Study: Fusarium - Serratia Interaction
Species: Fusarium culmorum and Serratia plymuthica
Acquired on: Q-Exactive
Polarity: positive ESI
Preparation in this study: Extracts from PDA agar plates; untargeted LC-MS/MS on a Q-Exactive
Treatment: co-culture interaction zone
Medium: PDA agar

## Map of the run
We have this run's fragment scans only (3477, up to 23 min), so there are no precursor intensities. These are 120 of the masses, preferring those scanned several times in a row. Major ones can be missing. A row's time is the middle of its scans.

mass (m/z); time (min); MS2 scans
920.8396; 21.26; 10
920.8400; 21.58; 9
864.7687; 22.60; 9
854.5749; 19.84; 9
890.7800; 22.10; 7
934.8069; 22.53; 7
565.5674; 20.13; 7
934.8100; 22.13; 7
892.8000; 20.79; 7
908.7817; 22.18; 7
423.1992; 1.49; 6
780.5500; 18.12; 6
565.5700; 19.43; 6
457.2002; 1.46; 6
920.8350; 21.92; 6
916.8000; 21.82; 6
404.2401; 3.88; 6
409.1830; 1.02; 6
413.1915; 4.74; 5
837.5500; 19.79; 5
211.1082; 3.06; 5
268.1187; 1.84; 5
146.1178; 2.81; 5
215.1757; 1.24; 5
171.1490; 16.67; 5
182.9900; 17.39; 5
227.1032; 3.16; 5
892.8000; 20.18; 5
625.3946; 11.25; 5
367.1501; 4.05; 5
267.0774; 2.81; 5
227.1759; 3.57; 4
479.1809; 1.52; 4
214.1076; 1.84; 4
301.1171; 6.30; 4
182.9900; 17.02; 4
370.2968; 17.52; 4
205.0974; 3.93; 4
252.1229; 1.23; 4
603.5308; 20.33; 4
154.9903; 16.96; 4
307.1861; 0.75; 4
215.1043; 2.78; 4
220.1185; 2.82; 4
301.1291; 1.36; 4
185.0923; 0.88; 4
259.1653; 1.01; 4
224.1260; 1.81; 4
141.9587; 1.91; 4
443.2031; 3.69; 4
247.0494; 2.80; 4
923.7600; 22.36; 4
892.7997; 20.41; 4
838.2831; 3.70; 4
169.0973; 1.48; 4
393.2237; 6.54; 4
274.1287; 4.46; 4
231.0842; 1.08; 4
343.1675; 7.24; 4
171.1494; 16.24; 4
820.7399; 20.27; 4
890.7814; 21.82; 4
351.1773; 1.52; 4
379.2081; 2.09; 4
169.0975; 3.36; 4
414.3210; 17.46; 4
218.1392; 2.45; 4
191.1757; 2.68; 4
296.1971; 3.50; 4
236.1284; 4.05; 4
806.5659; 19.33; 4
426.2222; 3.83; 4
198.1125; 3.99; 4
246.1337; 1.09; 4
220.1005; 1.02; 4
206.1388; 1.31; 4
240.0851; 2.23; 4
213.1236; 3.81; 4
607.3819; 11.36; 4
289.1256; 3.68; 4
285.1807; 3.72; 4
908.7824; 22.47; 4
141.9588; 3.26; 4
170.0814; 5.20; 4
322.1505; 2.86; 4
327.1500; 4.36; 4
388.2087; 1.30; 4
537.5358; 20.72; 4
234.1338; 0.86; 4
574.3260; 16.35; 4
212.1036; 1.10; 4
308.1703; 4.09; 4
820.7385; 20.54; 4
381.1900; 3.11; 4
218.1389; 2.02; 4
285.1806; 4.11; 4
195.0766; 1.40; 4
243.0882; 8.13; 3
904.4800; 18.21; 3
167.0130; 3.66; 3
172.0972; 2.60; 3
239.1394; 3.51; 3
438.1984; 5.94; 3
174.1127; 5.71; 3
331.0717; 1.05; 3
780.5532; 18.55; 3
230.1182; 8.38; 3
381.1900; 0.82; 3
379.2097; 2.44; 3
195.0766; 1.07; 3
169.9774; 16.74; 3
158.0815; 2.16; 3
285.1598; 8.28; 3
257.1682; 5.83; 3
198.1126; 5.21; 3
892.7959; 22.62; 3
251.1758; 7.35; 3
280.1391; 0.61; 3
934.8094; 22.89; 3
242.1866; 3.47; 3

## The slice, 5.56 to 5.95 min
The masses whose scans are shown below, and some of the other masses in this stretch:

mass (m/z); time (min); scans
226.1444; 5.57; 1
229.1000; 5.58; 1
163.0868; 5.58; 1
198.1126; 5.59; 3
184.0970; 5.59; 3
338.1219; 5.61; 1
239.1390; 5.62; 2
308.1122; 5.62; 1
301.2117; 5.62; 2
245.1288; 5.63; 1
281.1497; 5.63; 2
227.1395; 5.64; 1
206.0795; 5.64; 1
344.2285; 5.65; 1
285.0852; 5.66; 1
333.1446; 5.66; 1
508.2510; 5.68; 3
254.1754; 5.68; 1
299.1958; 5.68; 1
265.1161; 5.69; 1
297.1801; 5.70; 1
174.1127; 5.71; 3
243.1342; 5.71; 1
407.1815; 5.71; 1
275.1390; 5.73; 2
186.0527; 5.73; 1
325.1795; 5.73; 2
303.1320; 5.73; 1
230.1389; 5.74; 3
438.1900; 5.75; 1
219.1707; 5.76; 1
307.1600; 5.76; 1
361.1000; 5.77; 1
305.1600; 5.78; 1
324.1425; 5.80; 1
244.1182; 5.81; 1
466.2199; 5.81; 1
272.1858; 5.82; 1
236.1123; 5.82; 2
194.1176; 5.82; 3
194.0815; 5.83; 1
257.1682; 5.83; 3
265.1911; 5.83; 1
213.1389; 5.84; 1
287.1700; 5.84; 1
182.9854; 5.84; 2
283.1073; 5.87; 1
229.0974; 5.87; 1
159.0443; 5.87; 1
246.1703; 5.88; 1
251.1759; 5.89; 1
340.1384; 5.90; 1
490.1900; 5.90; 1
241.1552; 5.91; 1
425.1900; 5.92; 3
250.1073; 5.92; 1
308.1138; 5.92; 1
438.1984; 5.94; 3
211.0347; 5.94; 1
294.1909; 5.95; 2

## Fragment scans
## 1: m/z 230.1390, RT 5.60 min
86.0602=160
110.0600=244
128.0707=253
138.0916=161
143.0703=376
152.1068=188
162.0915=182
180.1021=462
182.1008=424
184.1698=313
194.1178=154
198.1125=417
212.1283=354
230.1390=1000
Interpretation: Ion C11H20NO4+, likely [M+H]+ of C11H19NO4; structure open.
Peak assignments: 230.1390 = C11H20NO4+ (precursor); 212.1283 = C11H18NO3+ loss of H2O; 198.1125 = C10H16NO3+ loss of CH4O; 194.1178 = C11H16NO2+ loss of 2 H2O; 180.1021 = C10H14NO2+; 162.0915 = C10H12NO+; 152.1068 = C9H14NO+ loss of C2H6O3; 143.0703 = C7H11O3+ loss of C4H9NO; 138.0916 = C8H12NO+ loss of C3H8O3; 128.0707 = C6H10NO2+; 110.0600 = C6H8NO+; 86.0602 = C4H8NO+

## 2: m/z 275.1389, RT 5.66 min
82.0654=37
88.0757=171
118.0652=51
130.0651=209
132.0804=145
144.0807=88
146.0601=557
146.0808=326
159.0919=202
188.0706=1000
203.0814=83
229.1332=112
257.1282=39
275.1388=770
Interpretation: [M+H]+ of C15H18N2O3; a weak lead is 3-(1H-indol-3-yl)-2-(2-methylpropanamido)propanoic acid, CC(C)C(=O)NC(Cc1c[nH]c2ccccc12)C(=O)O or something close to it.
Peak assignments: 275.1388 = C15H19N2O3+ (precursor); 229.1332 = C14H17N2O+ loss of CH2O2; 203.0814 = C11H11N2O2+ loss of C4H8O; 188.0706 = C11H10NO2+ loss of C4H9NO; 159.0919 = C10H11N2+; 146.0808 = C6H12NO3+; 146.0601 = C9H8NO+; 144.0807 = C10H10N+; 132.0804 = C9H10N+; 130.0651 = C9H8N+; 118.0652 = C8H8N+; 88.0757 = C4H10NO+

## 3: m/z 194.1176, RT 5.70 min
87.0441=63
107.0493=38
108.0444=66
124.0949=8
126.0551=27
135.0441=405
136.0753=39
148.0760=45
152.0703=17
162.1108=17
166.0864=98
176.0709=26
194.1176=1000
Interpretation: Ion C11H16NO2+, likely [M+H]+ of C11H15NO2; structure open.
Structure candidates, most likely first: isoproterenol, CC(C)NCC(O)c1ccc(O)c(O)c1 as [M+H-H2O]+, p=0.05; 2-phenyl-2-(propylamino)acetic acid, CCCNC(C(=O)O)c1ccccc1 as [M+H]+, p=0.05; 2-phenyl-2-(propan-2-ylamino)acetic acid, CC(C)NC(C(=O)O)c1ccccc1 as [M+H]+, p=0.03; other, p=0.87
Peak assignments: 194.1176 = C11H16NO2+ (precursor); 166.0864 = C9H12NO2+ loss of C2H4; 152.0703 = C8H10NO2+ loss of C3H6; 148.0760 = C9H10NO+ loss of C2H6O; 136.0753 = C8H10NO+ loss of C3H6O; 135.0441 = C8H7O2+ loss of C3H9N; 126.0551 = C6H8NO2+ loss of C5H8; 108.0444 = C6H6NO+ loss of C5H10O; 107.0493 = C7H7O+ loss of C4H9NO; 87.0441 = C4H7O2+

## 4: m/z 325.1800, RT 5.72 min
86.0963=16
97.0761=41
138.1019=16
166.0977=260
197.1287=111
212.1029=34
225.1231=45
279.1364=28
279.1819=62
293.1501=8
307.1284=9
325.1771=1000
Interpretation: Fragments with one fitting formula: 138.1019 C7H12N3+, 97.0761 C5H9N2+, 86.0963 C5H12N+. Formula: undetermined. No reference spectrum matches.

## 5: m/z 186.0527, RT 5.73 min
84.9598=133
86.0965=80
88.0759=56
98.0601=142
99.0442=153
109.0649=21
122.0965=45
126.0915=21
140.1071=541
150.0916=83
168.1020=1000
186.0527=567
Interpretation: Tentative composition C9H9NNaO2+. Another ion of the same compound would help confirm this. Much of the strong signal is not assigned to this ion.

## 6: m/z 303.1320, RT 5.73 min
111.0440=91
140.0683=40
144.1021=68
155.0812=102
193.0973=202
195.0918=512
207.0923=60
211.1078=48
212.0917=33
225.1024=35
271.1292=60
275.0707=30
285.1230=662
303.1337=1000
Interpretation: Tentatively Aspergillspin B, OCC(O)C(O)CC(O)c1nccc2c1[nH]c1ccccc12 (C16H18N2O4, [M+H]+).
Structure candidates for C16H18N2O4 [M+H]+, most likely first: Aspergillspin B, OCC(O)C(O)CC(O)c1nccc2c1[nH]c1ccccc12, p=0.50; other, p=0.50
Peak assignments: 303.1337 = C16H19N2O4+ (precursor); 285.1230 = C16H17N2O3+ loss of H2O; 225.1024 = C14H13N2O+ loss of C2H6O3; 212.0917 = C10H14NO4+ loss of C6H5N; 211.1078 = C10H15N2O3+ loss of C6H4O; 207.0923 = C14H11N2+; 195.0918 = C13H11N2+; 193.0973 = C10H13N2O2+; 155.0812 = C7H11N2O2+; 144.1021 = C7H14NO2+; 111.0440 = C6H7O2+

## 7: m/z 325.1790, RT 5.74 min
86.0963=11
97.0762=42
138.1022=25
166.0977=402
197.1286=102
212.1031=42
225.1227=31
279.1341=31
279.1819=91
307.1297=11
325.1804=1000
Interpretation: Fragments with one fitting formula: 138.1022 C7H12N3+, 97.0762 C5H9N2+. Formula: undetermined. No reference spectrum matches.

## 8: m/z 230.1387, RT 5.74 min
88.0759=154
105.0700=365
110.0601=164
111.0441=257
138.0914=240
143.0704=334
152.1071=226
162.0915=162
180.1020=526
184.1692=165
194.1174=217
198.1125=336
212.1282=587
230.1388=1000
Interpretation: The ion is C11H20NO4+.
Peak assignments: 230.1388 = C11H20NO4+ (precursor); 212.1282 = C11H18NO3+ loss of H2O; 198.1125 = C10H16NO3+ loss of CH4O; 194.1174 = C11H16NO2+ loss of 2 H2O; 180.1020 = C10H14NO2+; 162.0915 = C10H12NO+; 152.1071 = C9H14NO+ loss of C2H6O3; 143.0704 = C7H11O3+ loss of C4H9NO; 138.0914 = C8H12NO+ loss of C3H8O3; 111.0441 = C6H7O2+; 110.0601 = C6H8NO+; 105.0700 = C8H9+; 88.0759 = C4H10NO+

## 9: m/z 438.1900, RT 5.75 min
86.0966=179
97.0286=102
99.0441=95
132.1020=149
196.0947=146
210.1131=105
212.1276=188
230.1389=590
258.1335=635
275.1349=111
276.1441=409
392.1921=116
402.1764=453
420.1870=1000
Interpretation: Fragments with one fitting formula: 97.0286 C5H5O2+, 86.0966 C5H12N+. Formula: undetermined. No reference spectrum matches.

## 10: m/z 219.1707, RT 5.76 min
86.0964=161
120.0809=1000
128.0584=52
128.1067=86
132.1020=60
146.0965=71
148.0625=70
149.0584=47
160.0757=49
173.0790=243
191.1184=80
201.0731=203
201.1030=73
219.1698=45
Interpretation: The ion is C10H23N2O3+. Another ion of the same compound would help confirm this.
Peak assignments: 219.1698 = C10H23N2O3+ (precursor); 132.1020 = C6H14NO2+ loss of C4H9NO; 128.1067 = C7H14NO+ loss of C3H9NO2; 120.0809 = C8H10N+; 86.0964 = C5H12N+

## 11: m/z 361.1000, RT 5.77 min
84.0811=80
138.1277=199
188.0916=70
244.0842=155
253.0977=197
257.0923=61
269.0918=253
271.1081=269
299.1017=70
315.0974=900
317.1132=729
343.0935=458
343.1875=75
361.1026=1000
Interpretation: Fragments with one fitting formula: 138.1277 C9H16N+, 84.0811 C5H10N+. Formula: undetermined. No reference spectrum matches.

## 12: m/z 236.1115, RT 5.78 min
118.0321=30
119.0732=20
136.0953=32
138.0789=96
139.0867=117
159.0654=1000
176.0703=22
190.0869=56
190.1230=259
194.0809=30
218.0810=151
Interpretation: Likely triacetin, CC(=O)OCC(COC(C)=O)OC(C)=O (C9H14O6, [M+NH4]+). This scan alone may not settle the call.
Structure candidates for C9H14O6 [M+NH4]+, most likely first: triacetin, CC(=O)OCC(COC(C)=O)OC(C)=O, p=0.82; other, p=0.18
Peak assignments: 159.0654 = C7H11O4+ loss of C2H7NO2

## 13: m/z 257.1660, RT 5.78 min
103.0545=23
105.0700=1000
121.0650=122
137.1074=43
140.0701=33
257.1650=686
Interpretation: Ion C16H21N2O+, likely [M+H]+ of C16H20N2O; structure open.
Peak assignments: 257.1650 = C16H21N2O+ (precursor); 137.1074 = C8H13N2+; 121.0650 = C8H9O+; 105.0700 = C8H9+

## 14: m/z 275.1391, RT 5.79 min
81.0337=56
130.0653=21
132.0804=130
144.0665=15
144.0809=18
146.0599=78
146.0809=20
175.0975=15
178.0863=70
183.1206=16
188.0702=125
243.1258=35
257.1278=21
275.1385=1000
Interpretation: Ion C15H19N2O3+, likely [M+H]+ of C15H18N2O3; structure open. This scan alone may not settle the call.
Peak assignments: 275.1385 = C15H19N2O3+ (precursor); 257.1278 = C15H17N2O2+ loss of H2O; 188.0702 = C11H10NO2+ loss of C4H9NO; 178.0863 = C10H12NO2+ loss of C5H7NO; 146.0809 = C6H12NO3+; 146.0599 = C9H8NO+; 144.0809 = C10H10N+; 144.0665 = C6H10NO3+; 132.0804 = C9H10N+; 130.0653 = C9H8N+; 81.0337 = C5H5O+

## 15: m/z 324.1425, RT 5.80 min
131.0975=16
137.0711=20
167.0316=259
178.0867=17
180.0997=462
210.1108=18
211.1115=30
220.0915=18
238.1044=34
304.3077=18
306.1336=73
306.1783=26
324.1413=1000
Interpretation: Tentative composition C14H23NNaO6+.
Peak assignments: 324.1413 = C14H23NNaO6+ (precursor); 238.1044 = C10H17NNaO4+ loss of C4H6O2; 180.0997 = C8H15NNaO2+; 167.0316 = C6H8NaO4+

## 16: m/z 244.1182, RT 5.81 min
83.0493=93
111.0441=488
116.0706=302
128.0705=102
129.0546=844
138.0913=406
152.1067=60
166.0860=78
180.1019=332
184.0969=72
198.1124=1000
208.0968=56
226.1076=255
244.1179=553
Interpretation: Ion C11H18NO5+, likely [M+H]+ of C11H17NO5; structure open.
Peak assignments: 244.1179 = C11H18NO5+ (precursor); 226.1076 = C11H16NO4+ loss of H2O; 208.0968 = C11H14NO3+ loss of 2 H2O; 198.1124 = C10H16NO3+ loss of CH2O2; 184.0969 = C9H14NO3+ loss of C2H4O2; 180.1019 = C10H14NO2+ loss of CH2O2 + H2O; 166.0860 = C9H12NO2+ loss of C2H6O3; 152.1067 = C9H14NO+ loss of C2H4O4; 138.0913 = C8H12NO+; 129.0546 = C6H9O3+; 128.0705 = C6H10NO2+; 116.0706 = C5H10NO2+; 111.0441 = C6H7O2+; 83.0493 = C5H7O+

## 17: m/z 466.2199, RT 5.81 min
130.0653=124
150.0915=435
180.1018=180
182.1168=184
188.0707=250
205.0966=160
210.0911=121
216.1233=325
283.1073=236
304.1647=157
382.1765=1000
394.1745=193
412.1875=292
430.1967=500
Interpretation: Ion C22H32N3O8+, likely [M+H]+ of C22H31N3O8; structure open.
Structure candidates for C22H31N3O8 [M+H]+, most likely first: CC(C)C(NCC(=O)C(O)C(O)C(O)CO)C(=O)NC(Cc1c[nH]c2ccccc12)C(=O)O (in silico), p=0.08; CC(C)C(NCC1(O)OC(CO)C(O)C1O)C(=O)NC(Cc1c[nH]c2ccccc12)C(=O)O (in silico), p=0.05; other, p=0.87
Peak assignments: 430.1967 = C22H28N3O6+ loss of 2 H2O; 412.1875 = C22H26N3O5+ loss of 3 H2O; 382.1765 = C21H24N3O4+; 304.1647 = C16H22N3O3+; 216.1233 = C10H18NO4+; 210.0911 = C14H12NO+; 205.0966 = C11H13N2O2+; 188.0707 = C11H10NO2+; 182.1168 = C10H16NO2+; 180.1018 = C10H14NO2+; 150.0915 = C9H12NO+; 130.0653 = C9H8N+

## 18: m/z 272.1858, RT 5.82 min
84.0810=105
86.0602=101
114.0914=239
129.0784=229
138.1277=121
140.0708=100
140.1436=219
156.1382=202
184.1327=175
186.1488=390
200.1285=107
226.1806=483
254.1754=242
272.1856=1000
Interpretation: Ion C14H26NO4+, likely [M+H]+ of C14H25NO4; structure open.
Peak assignments: 272.1856 = C14H26NO4+ (precursor); 254.1754 = C14H24NO3+ loss of H2O; 226.1806 = C13H24NO2+ loss of CH2O2; 200.1285 = C10H18NO3+ loss of C4H8O; 186.1488 = C10H20NO2+ loss of C4H6O2; 184.1327 = C10H18NO2+ loss of C4H8O2; 156.1382 = C9H18NO+; 140.1436 = C9H18N+; 140.0708 = C7H10NO2+; 138.1277 = C9H16N+; 114.0914 = C6H12NO+; 86.0602 = C4H8NO+; 84.0810 = C5H10N+

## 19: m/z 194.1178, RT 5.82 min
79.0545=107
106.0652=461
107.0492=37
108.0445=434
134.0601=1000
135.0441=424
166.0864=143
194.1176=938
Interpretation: The ion is C11H16NO2+.
Peak assignments: 194.1176 = C11H16NO2+ (precursor); 166.0864 = C9H12NO2+ loss of C2H4; 135.0441 = C8H7O2+ loss of C3H9N; 134.0601 = C8H8NO+ loss of C3H8O; 108.0445 = C6H6NO+ loss of C5H10O; 106.0652 = C7H8N+ loss of C4H8O2; 79.0545 = C6H7+

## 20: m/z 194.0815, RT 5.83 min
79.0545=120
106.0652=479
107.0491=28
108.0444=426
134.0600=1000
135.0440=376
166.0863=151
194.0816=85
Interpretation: The ion is C10H12NO3+.
Peak assignments: 194.0816 = C10H12NO3+ (precursor); 166.0863 = C9H12NO2+ loss of CO; 135.0440 = C8H7O2+ loss of C2H5NO; 134.0600 = C8H8NO+ loss of C2H4O2; 108.0444 = C6H6NO+ loss of C4H6O2; 106.0652 = C7H8N+ loss of C3H4O3; 79.0545 = C6H7+

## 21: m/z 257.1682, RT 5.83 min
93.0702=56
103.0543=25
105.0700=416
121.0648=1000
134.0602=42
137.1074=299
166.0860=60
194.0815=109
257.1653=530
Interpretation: Ranked ion formulas (unconfirmed): C13H25N2OS+, score 0.85. Top candidate: [M+H]+ of C13H24N2OS. Assuming C13H25N2OS+: assigned product ions: 137.1074 C8H13N2+, 134.0602 C8H8NO+, 121.0648 C8H9O+, 105.0700 C8H9+, 93.0702 C7H9+. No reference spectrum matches.

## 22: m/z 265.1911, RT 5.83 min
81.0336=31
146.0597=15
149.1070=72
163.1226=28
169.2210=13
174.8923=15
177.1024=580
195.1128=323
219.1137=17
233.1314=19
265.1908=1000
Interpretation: The ion is C15H25N2O2+.
Peak assignments: 265.1908 = C15H25N2O2+ (precursor); 195.1128 = C10H15N2O2+ loss of C5H10; 177.1024 = C10H13N2O+ loss of C5H12O; 163.1226 = C10H15N2+; 149.1070 = C9H13N2+; 81.0336 = C5H5O+

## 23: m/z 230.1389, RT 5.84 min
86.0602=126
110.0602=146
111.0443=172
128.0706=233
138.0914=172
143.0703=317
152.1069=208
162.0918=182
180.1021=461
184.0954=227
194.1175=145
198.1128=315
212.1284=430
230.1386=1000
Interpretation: Ion C11H20NO4+, likely [M+H]+ of C11H19NO4; structure open.
Peak assignments: 230.1386 = C11H20NO4+ (precursor); 212.1284 = C11H18NO3+ loss of H2O; 198.1128 = C10H16NO3+ loss of CH4O; 194.1175 = C11H16NO2+ loss of 2 H2O; 180.1021 = C10H14NO2+; 162.0918 = C10H12NO+; 152.1069 = C9H14NO+ loss of C2H6O3; 143.0703 = C7H11O3+ loss of C4H9NO; 138.0914 = C8H12NO+ loss of C3H8O3; 128.0706 = C6H10NO2+; 111.0443 = C6H7O2+; 110.0602 = C6H8NO+; 86.0602 = C4H8NO+

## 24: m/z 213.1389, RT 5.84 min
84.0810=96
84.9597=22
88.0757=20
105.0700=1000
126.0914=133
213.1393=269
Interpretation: The ion is C14H17N2+.
Structure candidates for C14H17N2 [M]+, most likely first: 5-methyl-1-[(3-methylphenyl)methyl]pyridin-1-ium-2-amine, Cc1cccc(C[n+]2cc(C)ccc2N)c1, p=0.20; 4-methyl-1-[(3-methylphenyl)methyl]pyridin-1-ium-2-amine, Cc1cccc(C[n+]2ccc(C)cc2N)c1, p=0.18; 3-methyl-1-[(3-methylphenyl)methyl]pyridin-1-ium-2-amine, Cc1cccc(C[n+]2cccc(C)c2N)c1, p=0.15; other, p=0.47
Peak assignments: 213.1393 = C14H17N2+ (precursor); 105.0700 = C8H9+; 84.0810 = C5H10N+

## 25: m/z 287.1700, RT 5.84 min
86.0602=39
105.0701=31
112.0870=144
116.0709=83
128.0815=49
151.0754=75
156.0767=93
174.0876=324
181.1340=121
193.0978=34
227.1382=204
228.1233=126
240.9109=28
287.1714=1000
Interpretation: Ion C12H23N4O4+, likely [M+H]+ of C12H22N4O4; structure open.
Peak assignments: 287.1714 = C12H23N4O4+ (precursor); 228.1233 = C11H18NO4+ loss of CH5N3; 227.1382 = C11H19N2O3+ loss of CH4N2O; 193.0978 = C10H13N2O2+; 181.1340 = C10H17N2O+; 174.0876 = C6H12N3O3+; 156.0767 = C6H10N3O2+; 151.0754 = C9H11O2+; 128.0815 = C5H10N3O+; 116.0709 = C5H10NO2+; 112.0870 = C5H10N3+; 105.0701 = C8H9+; 86.0602 = C4H8NO+

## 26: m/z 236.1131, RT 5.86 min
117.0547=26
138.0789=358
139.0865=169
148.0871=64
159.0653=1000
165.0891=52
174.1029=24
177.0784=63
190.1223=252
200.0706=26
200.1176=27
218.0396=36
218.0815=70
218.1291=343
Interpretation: [M+NH4]+ of C9H14O6; a weak lead is triacetin, CC(=O)OCC(COC(C)=O)OC(C)=O or something close to it.

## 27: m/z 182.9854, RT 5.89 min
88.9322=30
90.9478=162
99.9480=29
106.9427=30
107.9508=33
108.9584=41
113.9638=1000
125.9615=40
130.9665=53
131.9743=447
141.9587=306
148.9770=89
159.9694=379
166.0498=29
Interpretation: Likely inorganic or metal-containing ion.

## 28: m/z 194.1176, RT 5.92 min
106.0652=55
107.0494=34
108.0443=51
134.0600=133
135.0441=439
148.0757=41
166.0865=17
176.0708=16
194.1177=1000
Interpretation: The ion is C11H16NO2+.
Peak assignments: 194.1177 = C11H16NO2+ (precursor); 148.0757 = C9H10NO+ loss of C2H6O; 135.0441 = C8H7O2+ loss of C3H9N; 134.0600 = C8H8NO+ loss of C3H8O; 108.0443 = C6H6NO+ loss of C5H10O; 107.0494 = C7H7O+ loss of C4H9NO; 106.0652 = C7H8N+ loss of C4H8O2

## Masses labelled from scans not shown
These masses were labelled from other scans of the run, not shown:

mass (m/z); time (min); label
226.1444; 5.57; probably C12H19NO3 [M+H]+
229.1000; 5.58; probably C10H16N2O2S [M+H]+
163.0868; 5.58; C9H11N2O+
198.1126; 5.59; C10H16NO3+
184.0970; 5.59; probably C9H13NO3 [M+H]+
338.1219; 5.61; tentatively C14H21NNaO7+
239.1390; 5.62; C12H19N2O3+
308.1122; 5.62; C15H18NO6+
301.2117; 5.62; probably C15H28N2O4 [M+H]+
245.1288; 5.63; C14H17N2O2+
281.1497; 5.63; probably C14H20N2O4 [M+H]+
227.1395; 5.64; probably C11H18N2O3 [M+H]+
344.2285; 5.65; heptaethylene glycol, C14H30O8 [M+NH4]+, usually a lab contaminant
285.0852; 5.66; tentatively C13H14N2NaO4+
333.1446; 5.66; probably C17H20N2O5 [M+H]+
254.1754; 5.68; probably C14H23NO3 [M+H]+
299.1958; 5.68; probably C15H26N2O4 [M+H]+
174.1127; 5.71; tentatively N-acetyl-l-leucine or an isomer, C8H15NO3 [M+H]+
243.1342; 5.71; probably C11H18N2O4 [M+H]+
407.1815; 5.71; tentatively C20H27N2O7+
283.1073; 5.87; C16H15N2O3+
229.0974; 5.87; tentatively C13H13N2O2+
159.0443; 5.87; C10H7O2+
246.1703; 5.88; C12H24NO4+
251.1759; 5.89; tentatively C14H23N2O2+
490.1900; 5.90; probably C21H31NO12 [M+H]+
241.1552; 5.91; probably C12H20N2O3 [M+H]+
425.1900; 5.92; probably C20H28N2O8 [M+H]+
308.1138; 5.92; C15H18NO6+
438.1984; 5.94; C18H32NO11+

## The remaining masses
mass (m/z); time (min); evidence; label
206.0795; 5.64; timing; probably [M+Na]+ of the molecule that gives 184.0970 (C9H13NO3)
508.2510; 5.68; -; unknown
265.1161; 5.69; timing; probably [M+Na]+ of the molecule that gives 243.1342 (C11H18N2O4)
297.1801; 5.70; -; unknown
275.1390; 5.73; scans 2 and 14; tentatively 3-(1H-indol-3-yl)-2-(2-methylpropanamido)propanoic acid or an isomer, C15H18N2O3 [M+H]+
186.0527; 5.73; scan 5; tentatively C9H9NNaO2+ (the spectrum may be mixed)
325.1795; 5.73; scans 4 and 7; unknown
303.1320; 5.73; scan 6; tentatively Aspergillspin B, C16H18N2O4 [M+H]+
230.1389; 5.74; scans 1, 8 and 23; probably C11H19NO4 [M+H]+
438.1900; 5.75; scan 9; unknown
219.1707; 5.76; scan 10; probably C10H23N2O3+
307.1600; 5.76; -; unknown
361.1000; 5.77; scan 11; unknown
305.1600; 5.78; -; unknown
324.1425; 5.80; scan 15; tentatively C14H23NNaO6+
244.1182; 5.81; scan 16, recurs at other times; probably C11H17NO5 [M+H]+ (perhaps background, or a peak's tail)
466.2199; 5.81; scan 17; probably C22H31N3O8 [M+H]+
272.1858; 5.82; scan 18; probably C14H25NO4 [M+H]+
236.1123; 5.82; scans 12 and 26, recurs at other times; likely triacetin, C9H14O6 [M+NH4]+ (perhaps background, or a peak's tail)
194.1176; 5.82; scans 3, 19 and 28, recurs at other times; probably C11H15NO2 [M+H]+ (perhaps background, or a peak's tail)
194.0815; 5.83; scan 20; C10H12NO3+
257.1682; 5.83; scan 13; probably C16H20N2O [M+H]+
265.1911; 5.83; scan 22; C15H25N2O2+
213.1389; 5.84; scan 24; C14H17N2+
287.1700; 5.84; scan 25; probably C12H22N4O4 [M+H]+
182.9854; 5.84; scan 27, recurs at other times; probably an inorganic or metal-containing ion (perhaps background, or a peak's tail)
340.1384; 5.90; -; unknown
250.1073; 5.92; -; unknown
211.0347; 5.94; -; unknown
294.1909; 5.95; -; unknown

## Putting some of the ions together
- At 5.59 min, 2 masses probably come from one molecule, C9H13NO3: 184.0970 [M+H]+ and 206.0795 [M+Na]+.
- At 5.71 min, 2 masses probably come from one molecule, C11H18N2O4: 243.1342 [M+H]+ and 265.1161 [M+Na]+.